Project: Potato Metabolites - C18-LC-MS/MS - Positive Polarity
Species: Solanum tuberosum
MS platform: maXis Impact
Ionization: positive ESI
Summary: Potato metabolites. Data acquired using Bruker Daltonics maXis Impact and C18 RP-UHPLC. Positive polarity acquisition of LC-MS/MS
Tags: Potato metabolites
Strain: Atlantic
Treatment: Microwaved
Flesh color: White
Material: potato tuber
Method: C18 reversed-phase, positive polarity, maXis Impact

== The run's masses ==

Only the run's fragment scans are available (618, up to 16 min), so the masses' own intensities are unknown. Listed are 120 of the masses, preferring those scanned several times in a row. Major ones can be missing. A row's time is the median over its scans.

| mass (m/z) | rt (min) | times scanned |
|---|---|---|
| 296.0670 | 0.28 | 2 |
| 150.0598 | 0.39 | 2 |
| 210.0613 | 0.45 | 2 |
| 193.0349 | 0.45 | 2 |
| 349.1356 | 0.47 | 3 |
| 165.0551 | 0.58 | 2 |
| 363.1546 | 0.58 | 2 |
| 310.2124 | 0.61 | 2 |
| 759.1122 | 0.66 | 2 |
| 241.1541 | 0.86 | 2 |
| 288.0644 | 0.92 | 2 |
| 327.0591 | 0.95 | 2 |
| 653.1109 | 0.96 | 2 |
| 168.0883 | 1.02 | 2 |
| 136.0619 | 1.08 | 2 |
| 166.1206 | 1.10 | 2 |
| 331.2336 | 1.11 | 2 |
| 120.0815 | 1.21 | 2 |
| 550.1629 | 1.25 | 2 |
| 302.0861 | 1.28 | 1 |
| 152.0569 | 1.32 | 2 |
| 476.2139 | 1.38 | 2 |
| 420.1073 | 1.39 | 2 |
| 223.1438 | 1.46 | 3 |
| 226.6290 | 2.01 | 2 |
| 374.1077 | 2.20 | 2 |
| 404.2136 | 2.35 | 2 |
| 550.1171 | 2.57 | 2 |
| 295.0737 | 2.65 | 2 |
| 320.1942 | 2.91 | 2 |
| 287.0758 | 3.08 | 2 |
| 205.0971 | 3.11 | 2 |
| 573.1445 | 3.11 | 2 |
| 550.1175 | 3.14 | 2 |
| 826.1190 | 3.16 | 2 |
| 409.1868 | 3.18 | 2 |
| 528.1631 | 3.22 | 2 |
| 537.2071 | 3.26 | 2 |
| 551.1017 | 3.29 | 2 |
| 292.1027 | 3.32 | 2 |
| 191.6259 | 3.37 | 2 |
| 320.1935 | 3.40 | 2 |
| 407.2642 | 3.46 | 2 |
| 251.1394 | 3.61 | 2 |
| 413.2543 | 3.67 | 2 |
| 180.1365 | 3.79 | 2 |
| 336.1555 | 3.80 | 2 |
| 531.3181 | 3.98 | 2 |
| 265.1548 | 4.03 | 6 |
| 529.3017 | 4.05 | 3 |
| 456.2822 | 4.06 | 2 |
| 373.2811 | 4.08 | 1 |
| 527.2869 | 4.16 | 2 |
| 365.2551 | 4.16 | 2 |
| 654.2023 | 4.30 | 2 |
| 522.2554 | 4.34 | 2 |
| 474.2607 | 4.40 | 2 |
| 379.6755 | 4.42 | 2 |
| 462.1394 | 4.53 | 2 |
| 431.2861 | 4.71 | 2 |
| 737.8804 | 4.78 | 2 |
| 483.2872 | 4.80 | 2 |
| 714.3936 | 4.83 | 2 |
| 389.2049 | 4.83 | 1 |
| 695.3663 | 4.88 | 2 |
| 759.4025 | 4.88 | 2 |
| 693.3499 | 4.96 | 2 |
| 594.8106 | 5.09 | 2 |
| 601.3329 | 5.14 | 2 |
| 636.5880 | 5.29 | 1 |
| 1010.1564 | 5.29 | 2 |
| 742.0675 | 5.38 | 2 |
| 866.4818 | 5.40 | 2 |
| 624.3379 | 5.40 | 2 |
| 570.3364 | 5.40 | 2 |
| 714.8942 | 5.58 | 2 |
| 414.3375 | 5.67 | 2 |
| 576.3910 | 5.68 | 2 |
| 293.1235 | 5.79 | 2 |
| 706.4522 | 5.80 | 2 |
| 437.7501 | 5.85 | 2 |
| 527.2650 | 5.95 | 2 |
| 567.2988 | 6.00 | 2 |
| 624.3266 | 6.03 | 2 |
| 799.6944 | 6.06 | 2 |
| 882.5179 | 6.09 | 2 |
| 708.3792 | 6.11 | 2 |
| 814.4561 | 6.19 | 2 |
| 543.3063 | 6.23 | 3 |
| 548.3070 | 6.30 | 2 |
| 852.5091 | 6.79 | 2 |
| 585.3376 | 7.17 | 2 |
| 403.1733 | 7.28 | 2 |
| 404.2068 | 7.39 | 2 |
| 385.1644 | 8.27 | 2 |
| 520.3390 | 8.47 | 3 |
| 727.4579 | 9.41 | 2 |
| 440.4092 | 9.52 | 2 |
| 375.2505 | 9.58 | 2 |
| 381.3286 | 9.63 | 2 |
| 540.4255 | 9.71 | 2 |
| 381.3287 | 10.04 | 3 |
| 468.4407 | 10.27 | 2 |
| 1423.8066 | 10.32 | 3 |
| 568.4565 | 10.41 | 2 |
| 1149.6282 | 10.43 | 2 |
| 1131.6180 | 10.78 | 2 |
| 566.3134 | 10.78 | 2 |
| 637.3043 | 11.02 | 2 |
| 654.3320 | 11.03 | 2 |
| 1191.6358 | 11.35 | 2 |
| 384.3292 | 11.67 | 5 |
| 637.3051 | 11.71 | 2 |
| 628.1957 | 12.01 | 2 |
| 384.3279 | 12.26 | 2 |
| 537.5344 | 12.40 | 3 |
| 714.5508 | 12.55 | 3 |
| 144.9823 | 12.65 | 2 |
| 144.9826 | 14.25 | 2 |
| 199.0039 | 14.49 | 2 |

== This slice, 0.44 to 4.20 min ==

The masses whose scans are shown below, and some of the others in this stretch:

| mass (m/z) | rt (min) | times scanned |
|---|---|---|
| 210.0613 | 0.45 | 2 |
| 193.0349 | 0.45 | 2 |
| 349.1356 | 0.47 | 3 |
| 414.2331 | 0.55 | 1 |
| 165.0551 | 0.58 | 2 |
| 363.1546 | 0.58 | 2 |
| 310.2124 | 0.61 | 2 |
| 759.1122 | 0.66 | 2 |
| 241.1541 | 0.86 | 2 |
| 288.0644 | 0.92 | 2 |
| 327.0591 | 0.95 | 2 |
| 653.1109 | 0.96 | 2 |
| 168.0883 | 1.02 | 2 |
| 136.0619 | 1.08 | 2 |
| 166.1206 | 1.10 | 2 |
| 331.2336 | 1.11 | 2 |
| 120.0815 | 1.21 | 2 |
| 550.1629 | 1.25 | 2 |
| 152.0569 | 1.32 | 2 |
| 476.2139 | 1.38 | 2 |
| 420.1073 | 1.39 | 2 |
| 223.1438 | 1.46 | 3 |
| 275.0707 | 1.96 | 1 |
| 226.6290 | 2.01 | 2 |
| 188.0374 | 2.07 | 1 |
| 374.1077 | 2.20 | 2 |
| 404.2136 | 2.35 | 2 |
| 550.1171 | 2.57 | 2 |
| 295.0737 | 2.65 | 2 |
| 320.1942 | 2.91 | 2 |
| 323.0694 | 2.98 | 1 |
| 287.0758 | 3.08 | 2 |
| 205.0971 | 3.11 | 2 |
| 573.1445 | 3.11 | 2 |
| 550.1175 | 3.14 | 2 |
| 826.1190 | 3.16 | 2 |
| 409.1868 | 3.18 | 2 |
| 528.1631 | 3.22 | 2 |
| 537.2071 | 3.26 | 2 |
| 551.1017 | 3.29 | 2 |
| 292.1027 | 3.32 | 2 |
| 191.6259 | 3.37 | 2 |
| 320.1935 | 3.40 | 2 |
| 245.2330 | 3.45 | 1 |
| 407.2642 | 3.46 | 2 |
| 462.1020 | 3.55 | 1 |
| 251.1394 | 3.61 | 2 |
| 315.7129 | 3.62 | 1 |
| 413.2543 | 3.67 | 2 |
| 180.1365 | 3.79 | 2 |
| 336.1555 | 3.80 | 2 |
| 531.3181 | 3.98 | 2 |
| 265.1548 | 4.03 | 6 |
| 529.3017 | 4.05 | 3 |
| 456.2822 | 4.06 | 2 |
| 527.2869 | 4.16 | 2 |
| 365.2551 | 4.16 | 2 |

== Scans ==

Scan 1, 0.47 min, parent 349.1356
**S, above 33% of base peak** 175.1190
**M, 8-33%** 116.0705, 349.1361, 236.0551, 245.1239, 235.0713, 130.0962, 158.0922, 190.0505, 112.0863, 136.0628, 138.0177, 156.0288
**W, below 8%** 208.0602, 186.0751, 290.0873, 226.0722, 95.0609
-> Likely formula C12H20N4O8 ([M+H]+, ion C12H21N4O8+). Estimated probability 0.92.
Possible structures for C12H20N4O8 [M+H]+ (probability):
- N=C(N)NCCCC(NC(=O)C(O)(CC(=O)O)CC(=O)O)C(=O)O: 26%
- N2-(2-Carboxymethyl-2-hydroxysuccinoyl)arginine, COC(=O)C(O)(CC(=O)O)C(=O)NC(CCCNC(=N)N)C(=O)O: 6%
- none of these: 68%
Fragment ions:
- 95.0609 C5H7N2+
- 112.0863 C5H10N3+
- 116.0705 C5H10NO2+
- 130.0962 C5H12N3O+
- 138.0177 C6H4NO3+
- 156.0288 C6H6NO4+
- 158.0922 C6H12N3O2+
- 175.1190 C6H15N4O2+
- 186.0751 C8H12NO4+
- 190.0505 C10H8NO3+
- 208.0602 C10H10NO4+
- 226.0722 C10H12NO5+
- 235.0713 C11H11N2O4+
- 236.0551 C11H10NO5+
- 245.1239 C9H17N4O4+
- 290.0873 C11H16NO8+ (loss of CH5N3)
- 349.1361 C12H21N4O8+ precursor

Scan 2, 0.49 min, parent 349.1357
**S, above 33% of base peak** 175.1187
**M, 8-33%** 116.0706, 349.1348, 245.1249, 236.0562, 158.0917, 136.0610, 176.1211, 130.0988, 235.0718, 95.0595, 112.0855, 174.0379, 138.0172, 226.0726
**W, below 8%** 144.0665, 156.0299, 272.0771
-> Likely formula C12H20N4O8 ([M+H]+, ion C12H21N4O8+). Estimated probability 0.91. Likely class: Carboxylic acids and derivatives.
Possible structures for C12H20N4O8 [M+H]+ (probability):
- N=C(N)NCCCC(NC(=O)C(O)(CC(=O)O)CC(=O)O)C(=O)O: 26%
- N2-(2-Carboxymethyl-2-hydroxysuccinoyl)arginine, COC(=O)C(O)(CC(=O)O)C(=O)NC(CCCNC(=N)N)C(=O)O: 6%
- none of these: 68%
Fragment ions:
- 95.0595 C5H7N2+
- 112.0855 C5H10N3+
- 116.0706 C5H10NO2+
- 136.0610 C4H10NO4+
- 144.0665 C6H10NO3+
- 156.0299 C6H6NO4+
- 158.0917 C6H12N3O2+
- 175.1187 C6H15N4O2+
- 226.0726 C10H12NO5+
- 235.0718 C11H11N2O4+
- 236.0562 C11H10NO5+
- 245.1249 C9H17N4O4+
- 272.0771 C11H14NO7+ (loss of CH7N3O)
- 349.1348 C12H21N4O8+ precursor

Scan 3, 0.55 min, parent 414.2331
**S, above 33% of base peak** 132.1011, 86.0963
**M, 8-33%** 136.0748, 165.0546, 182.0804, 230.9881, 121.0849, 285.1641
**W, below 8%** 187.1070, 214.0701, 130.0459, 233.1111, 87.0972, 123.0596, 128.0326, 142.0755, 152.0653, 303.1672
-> By mass alone: 121.0849 C5H13O3+, 86.0963 C5H12N+. Possible markers: 86.0963 (leucine or isoleucine immonium). No formula scored well. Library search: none.

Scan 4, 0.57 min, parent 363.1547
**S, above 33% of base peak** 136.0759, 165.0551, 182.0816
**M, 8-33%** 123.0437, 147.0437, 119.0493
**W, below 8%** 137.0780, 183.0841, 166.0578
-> The ion is C18H23N2O6+. Estimated probability 1.00.
Fragment ions:
- 119.0493 C8H7O+
- 123.0437 C7H7O2+
- 136.0759 C8H10NO+
- 147.0437 C9H7O2+
- 165.0551 C9H9O3+
- 182.0816 C9H12NO3+

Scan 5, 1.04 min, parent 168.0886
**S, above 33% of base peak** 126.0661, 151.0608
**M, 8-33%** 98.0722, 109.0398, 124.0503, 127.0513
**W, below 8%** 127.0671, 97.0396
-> Likely formula C6H9N5O ([M+H]+, ion C6H10N5O+). Estimated probability 1.00. Likely class: Diazines.
Fragment ions:
- 97.0396 C4H5N2O+ (loss of C2H5N3)
- 98.0722 C4H8N3+ (loss of C2H2N2O)
- 109.0398 C5H5N2O+ (loss of CH5N3)
- 124.0503 C5H6N3O+ (loss of CH4N2)
- 126.0661 C5H8N3O+ (loss of CH2N2)
- 151.0608 C6H7N4O+ (loss of NH3)

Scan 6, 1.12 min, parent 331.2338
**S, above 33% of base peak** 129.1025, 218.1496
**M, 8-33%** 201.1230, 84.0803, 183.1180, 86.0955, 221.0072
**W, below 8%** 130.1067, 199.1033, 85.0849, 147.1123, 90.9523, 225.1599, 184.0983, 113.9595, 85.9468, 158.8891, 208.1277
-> Likely formula C15H30N4O4 ([M+H]+, ion C15H31N4O4+). Estimated probability 0.92.
Fragment ions:
- 84.0803 C5H10N+
- 86.0955 C5H12N+
- 147.1123 C6H15N2O2+
- 184.0983 C9H14NO3+
- 201.1230 C9H17N2O3+
- 208.1277 C7H18N3O4+
- 218.1496 C9H20N3O3+
- 225.1599 C12H21N2O2+

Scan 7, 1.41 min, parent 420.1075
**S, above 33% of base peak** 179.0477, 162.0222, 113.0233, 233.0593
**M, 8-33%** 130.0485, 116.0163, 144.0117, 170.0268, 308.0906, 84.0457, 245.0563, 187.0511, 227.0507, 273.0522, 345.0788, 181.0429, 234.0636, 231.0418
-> Likely formula C15H21N3O9S ([M+H]+, ion C15H22N3O9S+). Estimated probability 0.91. Likely class: Carboxylic acids and derivatives.
Fragment ions:
- 84.0457 C4H6NO+
- 113.0233 C5H5O3+
- 116.0163 C4H6NOS+
- 130.0485 C5H8NO3+
- 144.0117 C5H6NO2S+
- 162.0222 C5H8NO3S+
- 170.0268 C7H8NO2S+
- 181.0429 C8H9N2OS+
- 187.0511 C10H7N2O2+
- 233.0593 C8H13N2O4S+
- 245.0563 C12H9N2O4+
- 308.0906 C10H18N3O6S+

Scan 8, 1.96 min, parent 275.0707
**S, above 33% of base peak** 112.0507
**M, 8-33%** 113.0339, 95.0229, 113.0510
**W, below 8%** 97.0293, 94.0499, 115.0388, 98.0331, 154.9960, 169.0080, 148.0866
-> By mass alone: 115.0388 C5H7O3+, 113.0339 C4H5N2O2+, 97.0293 C5H5O2+. No formula scored well. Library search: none.

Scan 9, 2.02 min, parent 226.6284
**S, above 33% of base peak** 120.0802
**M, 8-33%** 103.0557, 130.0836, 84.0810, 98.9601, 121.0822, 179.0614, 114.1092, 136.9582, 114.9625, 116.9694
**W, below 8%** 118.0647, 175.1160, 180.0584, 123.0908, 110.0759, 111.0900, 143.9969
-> No formula scored well. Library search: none.

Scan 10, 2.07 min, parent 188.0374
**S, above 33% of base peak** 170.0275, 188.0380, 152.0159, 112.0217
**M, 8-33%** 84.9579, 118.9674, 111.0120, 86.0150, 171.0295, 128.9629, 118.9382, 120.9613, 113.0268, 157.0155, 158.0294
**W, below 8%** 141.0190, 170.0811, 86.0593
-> Likely formula C7H9NO3S ([M+H]+, ion C7H10NO3S+). Estimated probability 0.90.
Fragment ions:
- 86.0593 C4H8NO+
- 111.0120 C2H7O3S+ (loss of C5H3N)
- 112.0217 C5H6NS+ (loss of C2H4O3)
- 128.9629 C4HO3S+ (loss of C3H9N)
- 152.0159 C7H6NOS+ (loss of 2 H2O)
- 170.0275 C7H8NO2S+ (loss of H2O)
- 188.0380 C7H10NO3S+ precursor

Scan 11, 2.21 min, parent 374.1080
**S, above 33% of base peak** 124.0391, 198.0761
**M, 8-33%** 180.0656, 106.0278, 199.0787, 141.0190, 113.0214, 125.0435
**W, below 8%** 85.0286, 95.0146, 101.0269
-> Likely formula C15H19NO10 ([M+H]+, ion C15H20NO10+). Estimated probability 0.94.
Possible structures for C15H19NO10 [M+H]+ (probability):
- O=C(OCC(O)COC1OC(C(=O)O)C(O)C(O)C1O)c1cccnc1 (in silico): 15%
- O=C(OCC(CO)OC1OC(C(=O)O)C(O)C(O)C1O)c1cccnc1 (in silico): 6%
- none of these: 79%
Fragment ions:
- 85.0286 C4H5O2+
- 106.0278 C6H4NO+
- 124.0391 C6H6NO2+
- 141.0190 C6H5O4+
- 180.0656 C9H10NO3+
- 198.0761 C9H12NO4+

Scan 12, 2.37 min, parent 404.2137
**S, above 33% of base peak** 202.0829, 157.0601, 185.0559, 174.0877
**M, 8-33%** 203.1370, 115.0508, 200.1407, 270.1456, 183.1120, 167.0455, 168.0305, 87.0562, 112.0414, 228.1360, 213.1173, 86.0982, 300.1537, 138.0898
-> Likely formula C16H29N5O7 ([M+H]+, ion C16H30N5O7+). Estimated probability 0.95.
Possible structures for C16H29N5O7 [M+H]+ (probability):
- CC(C)CC(NC(=O)C(CC(N)=O)NC(=O)C(N)CO)C(=O)NC(C)C(=O)O (in silico): 12%
- CCC(C)C(NC(=O)C(CC(N)=O)NC(=O)C(N)CO)C(=O)NC(C)C(=O)O (in silico): 4%
- none of these: 84%
Fragment ions:
- 87.0562 C3H7N2O+
- 115.0508 C4H7N2O2+
- 157.0601 C6H9N2O3+
- 167.0455 C7H7N2O3+
- 174.0877 C6H12N3O3+
- 183.1120 C9H15N2O2+
- 185.0559 C7H9N2O4+
- 202.0829 C7H12N3O4+
- 270.1456 C12H20N3O4+

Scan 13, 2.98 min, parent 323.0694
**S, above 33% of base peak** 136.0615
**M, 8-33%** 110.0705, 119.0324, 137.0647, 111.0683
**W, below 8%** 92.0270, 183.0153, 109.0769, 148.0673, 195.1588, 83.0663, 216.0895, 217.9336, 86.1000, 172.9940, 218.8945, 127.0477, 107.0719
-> By mass alone: 109.0769 C6H9N2+. No formula scored well. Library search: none.

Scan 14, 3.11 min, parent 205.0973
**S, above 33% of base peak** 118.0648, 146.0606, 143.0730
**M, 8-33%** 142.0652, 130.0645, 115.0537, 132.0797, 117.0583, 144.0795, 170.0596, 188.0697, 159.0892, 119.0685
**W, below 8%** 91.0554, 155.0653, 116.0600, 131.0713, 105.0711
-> Level 2: Tryptophan | C11H12N2O2 | [M+H]+ | NC(Cc1c[nH]c2ccccc12)C(=O)O.
Fragment ions:
- 91.0554 C7H7+
- 115.0537 C9H7+ (loss of C2H6N2O2)
- 118.0648 C8H8N+ (loss of C3H5NO2)
- 130.0645 C9H8N+ indolylmethyl (quinolinium)
- 132.0797 C9H10N+ (loss of C2H3NO2)
- 142.0652 C10H8N+ (loss of CH5NO2)
- 144.0795 C10H10N+ (loss of CH3NO2)
- 146.0606 C9H8NO+ (loss of C2H5NO)
- 170.0596 C11H8NO+ (loss of H2O + NH3)
- 188.0697 C11H10NO2+ (loss of NH3)

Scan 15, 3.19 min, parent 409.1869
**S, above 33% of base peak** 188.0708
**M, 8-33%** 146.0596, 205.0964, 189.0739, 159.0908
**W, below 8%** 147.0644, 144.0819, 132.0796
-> Comes out with scan 14, and the two masses fit one molecule, C11H12N2O2, as [M+H]+ there and [2M+H]+ here. The ion is then C22H25N4O4+.
Fragment ions:
- 132.0796 C9H10N+
- 144.0819 C10H10N+
- 146.0596 C9H8NO+
- 159.0908 C10H11N2+
- 188.0708 C11H10NO2+
- 205.0964 C11H13N2O2+

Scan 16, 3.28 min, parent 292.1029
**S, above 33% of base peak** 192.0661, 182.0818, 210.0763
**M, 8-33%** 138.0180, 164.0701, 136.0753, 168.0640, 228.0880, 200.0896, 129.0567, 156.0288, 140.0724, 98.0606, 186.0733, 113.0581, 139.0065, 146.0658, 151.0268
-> Likely formula C11H17NO8 ([M+H]+, ion C11H18NO8+). Estimated probability 0.93.
Possible structures for C11H17NO8 [M+H]+ (probability):
- CC(C)C(NC(=O)CC(O)(CC(=O)O)C(=O)O)C(=O)O (in silico): 10%
- CC(C)C(NC(=O)C(O)(CC(=O)O)CC(=O)O)C(=O)O (in silico): 9%
- none of these: 81%
Fragment ions:
- 98.0606 C5H8NO+
- 136.0753 C8H10NO+
- 138.0180 C6H4NO3+
- 156.0288 C6H6NO4+
- 164.0701 C9H10NO2+
- 168.0640 C8H10NO3+
- 182.0818 C9H12NO3+
- 192.0661 C10H10NO3+
- 210.0763 C10H12NO4+
- 228.0880 C10H14NO5+ (loss of CH2O2 + H2O)

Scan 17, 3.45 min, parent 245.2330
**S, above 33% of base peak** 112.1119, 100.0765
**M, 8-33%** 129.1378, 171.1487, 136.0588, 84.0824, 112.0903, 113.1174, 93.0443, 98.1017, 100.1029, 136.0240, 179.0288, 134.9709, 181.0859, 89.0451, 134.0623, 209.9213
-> Tentatively N1-acetylspermine, CC(=O)NCCCNCCCCNCCCN (C12H28N4O, [M+H]+). Estimated probability 0.56.
Possible structures for C12H28N4O [M+H]+ (probability):
- N1-acetylspermine, CC(=O)NCCCNCCCCNCCCN: 56%
- CC(=O)NCCCCNCCCNCCCN: 8%
- none of these: 36%
Fragment ions:
- 93.0443 C5H5N2+
- 100.0765 C5H10NO+
- 112.1119 C7H14N+
- 129.1378 C7H17N2+
- 171.1487 C9H19N2O+ (loss of C3H10N2)

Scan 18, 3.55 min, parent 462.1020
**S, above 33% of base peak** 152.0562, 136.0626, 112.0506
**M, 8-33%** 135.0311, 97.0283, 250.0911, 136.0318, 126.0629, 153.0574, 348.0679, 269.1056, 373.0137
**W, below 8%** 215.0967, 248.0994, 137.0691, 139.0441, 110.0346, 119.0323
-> Tentative composition C15H21N5O10P+. Estimated probability 0.56.
Possible structures for C15H20N5O10P [M+H]+ (probability):
- Nc1nc2c(ncn2C2OC(COP(=O)(O)OCC3OCCC3O)C(=O)C2O)c(=O)[nH]1 (in silico): 5%
- CC1(CCC(=O)O)OC2C(COP(=O)(O)O)OC(n3cnc4c(=O)[nH]c(N)nc43)C2O1: 3%
- Nc1nc2c(ncn2C2OC(COP(=O)(O)OCC3OCCC3=O)C(O)C2O)c(=O)[nH]1 (in silico): 3%
- none of these: 89%
Fragment ions:
- 97.0283 C5H5O2+
- 110.0346 C4H4N3O+
- 112.0506 C4H6N3O+
- 269.1056 C12H18N2O3P+

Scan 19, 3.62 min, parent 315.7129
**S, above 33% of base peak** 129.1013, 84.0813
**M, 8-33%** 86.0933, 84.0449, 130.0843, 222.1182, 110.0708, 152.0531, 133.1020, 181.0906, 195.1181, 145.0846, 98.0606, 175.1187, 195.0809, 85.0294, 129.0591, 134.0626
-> By mass alone: 85.0294 C4H5O2+, 84.0813 C5H10N+, 84.0449 C4H6NO+. Possible markers: 84.0813 (lysine or pipecolate immonium), 84.0449 (glutamate or glutamine fragment). No formula scored well. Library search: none.

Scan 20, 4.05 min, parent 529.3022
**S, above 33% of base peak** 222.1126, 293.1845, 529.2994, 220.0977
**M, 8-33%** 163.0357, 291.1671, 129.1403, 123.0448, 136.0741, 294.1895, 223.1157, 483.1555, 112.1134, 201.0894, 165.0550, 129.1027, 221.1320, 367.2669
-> Likely formula C28H40N4O6 ([M+H]+, ion C28H41N4O6+). Estimated probability 0.91. Likely class: Phenols.
Fragment ions:
- 112.1134 C7H14N+
- 123.0448 C7H7O2+
- 163.0357 C4H7N2O5+
- 165.0550 C9H9O3+
- 220.0977 C12H14NO3+
- 221.1320 C17H17+
- 222.1126 C12H16NO3+
- 291.1671 C11H23N4O5+
- 293.1845 C16H25N2O3+
- 529.2994 C28H41N4O6+ precursor

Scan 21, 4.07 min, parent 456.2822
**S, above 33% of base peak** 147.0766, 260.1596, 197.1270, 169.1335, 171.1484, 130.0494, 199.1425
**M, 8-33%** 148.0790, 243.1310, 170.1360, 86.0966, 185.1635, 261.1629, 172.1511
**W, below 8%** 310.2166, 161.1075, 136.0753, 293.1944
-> Likely formula C21H37N5O6 ([M+H]+, ion C21H38N5O6+). Estimated probability 0.94.
Possible structures for C21H37N5O6 [M+H]+ (probability):
- CC(C)CC(NC(=O)C(NC(=O)C1CCCN1)C(C)C)C(=O)NC(CCC(N)=O)C(=O)O (in silico): 14%
- CCC(C)C(NC(=O)C(NC(=O)C1CCCN1)C(C)C)C(=O)NC(CCC(N)=O)C(=O)O (in silico): 7%
- none of these: 79%
Fragment ions:
- 86.0966 C5H12N+
- 130.0494 C5H8NO3+
- 136.0753 C8H10NO+
- 147.0766 C5H11N2O3+
- 161.1075 C10H13N2+
- 169.1335 C9H17N2O+
- 171.1484 C9H19N2O+
- 243.1310 C6H19N4O6+
- 260.1596 C11H22N3O4+

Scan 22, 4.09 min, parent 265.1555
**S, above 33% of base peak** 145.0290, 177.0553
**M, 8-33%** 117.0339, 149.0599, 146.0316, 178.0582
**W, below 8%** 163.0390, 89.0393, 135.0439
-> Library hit: Feruloylputrescine; C14H20N2O3; [M+H]+; COc1cc(C=CC(=O)NCCCCN)ccc1O.
Fragment ions:
- 89.0393 C7H5+
- 117.0339 C8H5O+
- 135.0439 C8H7O2+
- 145.0290 C9H5O2+
- 149.0599 C9H9O2+
- 163.0390 C9H7O3+ caffeoyl acylium
- 177.0553 C10H9O3+ feruloyl acylium

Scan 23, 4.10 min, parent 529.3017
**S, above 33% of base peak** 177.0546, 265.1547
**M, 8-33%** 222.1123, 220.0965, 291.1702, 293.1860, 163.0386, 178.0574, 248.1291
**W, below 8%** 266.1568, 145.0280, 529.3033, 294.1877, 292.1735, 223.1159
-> Appears at about the same time as scan 22, and the two masses fit one molecule, C14H20N2O3, as [M+H]+ there and [2M+H]+ here. The ion is then C28H41N4O6+.
Fragment ions:
- 145.0280 C9H5O2+
- 163.0386 C9H7O3+
- 177.0546 C10H9O3+
- 220.0965 C12H14NO3+
- 222.1123 C12H16NO3+
- 248.1291 C14H18NO3+
- 265.1547 C14H21N2O3+
- 291.1702 C16H23N2O3+
- 293.1860 C16H25N2O3+
- 529.3033 C28H41N4O6+ precursor

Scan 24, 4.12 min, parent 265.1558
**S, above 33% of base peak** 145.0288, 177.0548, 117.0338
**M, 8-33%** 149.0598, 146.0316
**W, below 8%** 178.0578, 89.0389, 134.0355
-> [M+H]+, C14H20N2O3, COc1cc(C=CC(=O)NCCCCN)ccc1O, Feruloylputrescine [level 2].
Fragment ions:
- 89.0389 C7H5+
- 117.0338 C8H5O+
- 145.0288 C9H5O2+
- 149.0598 C9H9O2+
- 177.0548 C10H9O3+ feruloyl acylium

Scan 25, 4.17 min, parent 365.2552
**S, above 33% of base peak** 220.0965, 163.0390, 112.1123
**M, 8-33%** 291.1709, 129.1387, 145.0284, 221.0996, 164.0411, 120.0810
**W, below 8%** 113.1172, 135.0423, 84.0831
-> Likely formula C19H32N4O3 ([M+H]+, ion C19H33N4O3+). Estimated probability 0.98.
Possible structures for C19H32N4O3 [M+H]+ (probability):
- COC(=O)c1ccc(C(=O)NCCCNCCCCNCCCN)cc1: 21%
- NCCCNCCCCNCCCNC(=O)C=Cc1ccc(O)c(O)c1 (in silico): 15%
- none of these: 64%
Fragment ions:
- 112.1123 C7H14N+
- 129.1387 C7H17N2+
- 145.0284 C9H5O2+
- 163.0390 C9H7O3+
- 220.0965 C12H14NO3+
- 291.1709 C16H23N2O3+ (loss of C3H10N2)

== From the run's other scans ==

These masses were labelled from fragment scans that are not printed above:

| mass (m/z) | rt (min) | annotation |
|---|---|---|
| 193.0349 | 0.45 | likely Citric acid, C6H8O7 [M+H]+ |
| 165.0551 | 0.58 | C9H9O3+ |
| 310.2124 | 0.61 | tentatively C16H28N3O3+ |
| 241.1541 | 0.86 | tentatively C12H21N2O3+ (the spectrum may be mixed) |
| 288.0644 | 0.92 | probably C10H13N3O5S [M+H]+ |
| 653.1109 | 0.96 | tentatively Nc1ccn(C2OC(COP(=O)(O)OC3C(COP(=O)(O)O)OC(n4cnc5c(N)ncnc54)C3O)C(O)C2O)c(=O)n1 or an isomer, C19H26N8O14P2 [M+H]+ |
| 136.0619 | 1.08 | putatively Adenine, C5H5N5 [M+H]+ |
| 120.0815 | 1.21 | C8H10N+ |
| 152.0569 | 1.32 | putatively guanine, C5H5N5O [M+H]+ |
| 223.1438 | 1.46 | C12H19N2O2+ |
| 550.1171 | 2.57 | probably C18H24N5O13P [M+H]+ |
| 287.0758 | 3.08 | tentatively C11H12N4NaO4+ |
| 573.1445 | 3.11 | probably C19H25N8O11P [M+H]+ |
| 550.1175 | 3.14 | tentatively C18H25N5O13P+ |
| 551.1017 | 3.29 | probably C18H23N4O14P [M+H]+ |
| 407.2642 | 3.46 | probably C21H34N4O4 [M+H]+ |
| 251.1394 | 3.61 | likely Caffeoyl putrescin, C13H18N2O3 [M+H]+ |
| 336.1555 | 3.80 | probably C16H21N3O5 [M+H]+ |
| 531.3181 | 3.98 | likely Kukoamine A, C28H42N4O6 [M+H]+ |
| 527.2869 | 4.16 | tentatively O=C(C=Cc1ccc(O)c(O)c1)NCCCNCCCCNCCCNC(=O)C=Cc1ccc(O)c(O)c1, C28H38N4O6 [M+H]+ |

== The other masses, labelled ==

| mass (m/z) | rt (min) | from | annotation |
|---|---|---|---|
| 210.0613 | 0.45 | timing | probably [M+NH4]+ of the molecule that gives 193.0349 (likely Citric acid) |
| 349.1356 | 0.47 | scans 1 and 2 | probably C12H20N4O8 [M+H]+ |
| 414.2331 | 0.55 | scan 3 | unknown |
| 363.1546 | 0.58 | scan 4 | C18H23N2O6+ |
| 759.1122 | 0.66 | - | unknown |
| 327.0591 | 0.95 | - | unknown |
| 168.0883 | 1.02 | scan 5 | probably C6H9N5O [M+H]+ |
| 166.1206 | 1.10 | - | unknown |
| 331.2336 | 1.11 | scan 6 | probably C15H30N4O4 [M+H]+ |
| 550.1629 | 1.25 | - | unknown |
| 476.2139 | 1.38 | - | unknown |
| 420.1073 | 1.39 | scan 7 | probably C15H21N3O9S [M+H]+ |
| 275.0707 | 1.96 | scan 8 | unknown |
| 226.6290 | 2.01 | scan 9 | unknown |
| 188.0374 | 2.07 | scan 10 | probably C7H9NO3S [M+H]+ |
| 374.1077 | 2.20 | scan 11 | probably C15H19NO10 [M+H]+ |
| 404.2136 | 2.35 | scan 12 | probably C16H29N5O7 [M+H]+ |
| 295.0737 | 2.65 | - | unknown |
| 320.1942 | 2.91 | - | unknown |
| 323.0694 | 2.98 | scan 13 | unknown |
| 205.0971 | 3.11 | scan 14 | putatively Tryptophan, C11H12N2O2 [M+H]+ |
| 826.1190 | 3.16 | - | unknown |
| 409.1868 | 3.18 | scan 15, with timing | probably [2M+H]+ of the molecule that gives 205.0971 (putatively Tryptophan) |
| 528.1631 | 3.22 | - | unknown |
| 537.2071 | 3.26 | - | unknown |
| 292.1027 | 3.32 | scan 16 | probably C11H17NO8 [M+H]+ |
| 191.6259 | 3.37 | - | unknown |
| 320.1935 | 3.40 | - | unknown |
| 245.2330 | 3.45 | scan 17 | tentatively N1-acetylspermine, C12H28N4O [M+H]+ |
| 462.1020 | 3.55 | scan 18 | tentatively C15H21N5O10P+ |
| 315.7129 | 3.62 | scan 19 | unknown |
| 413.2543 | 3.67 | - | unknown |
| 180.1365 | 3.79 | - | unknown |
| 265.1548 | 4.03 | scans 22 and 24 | putatively Feruloylputrescine, C14H20N2O3 [M+H]+ |
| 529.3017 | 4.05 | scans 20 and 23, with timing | probably [2M+H]+ of the molecule that gives 265.1548 (putatively Feruloylputrescine) |
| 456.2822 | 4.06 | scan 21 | probably C21H37N5O6 [M+H]+ |
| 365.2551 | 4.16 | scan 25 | probably C19H32N4O3 [M+H]+ |

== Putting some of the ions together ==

- At 0.45 min, 2 masses probably come from one molecule, likely Citric acid (C6H8O7): 193.0349 [M+H]+ and 210.0613 [M+NH4]+.
- At 3.11 min, 2 masses probably come from one molecule, putatively Tryptophan (C11H12N2O2): 205.0971 [M+H]+ and 409.1868 [2M+H]+.
- At 4.03 min, 2 masses probably come from one molecule, putatively Feruloylputrescine (C14H20N2O3): 265.1548 [M+H]+ and 529.3017 [2M+H]+.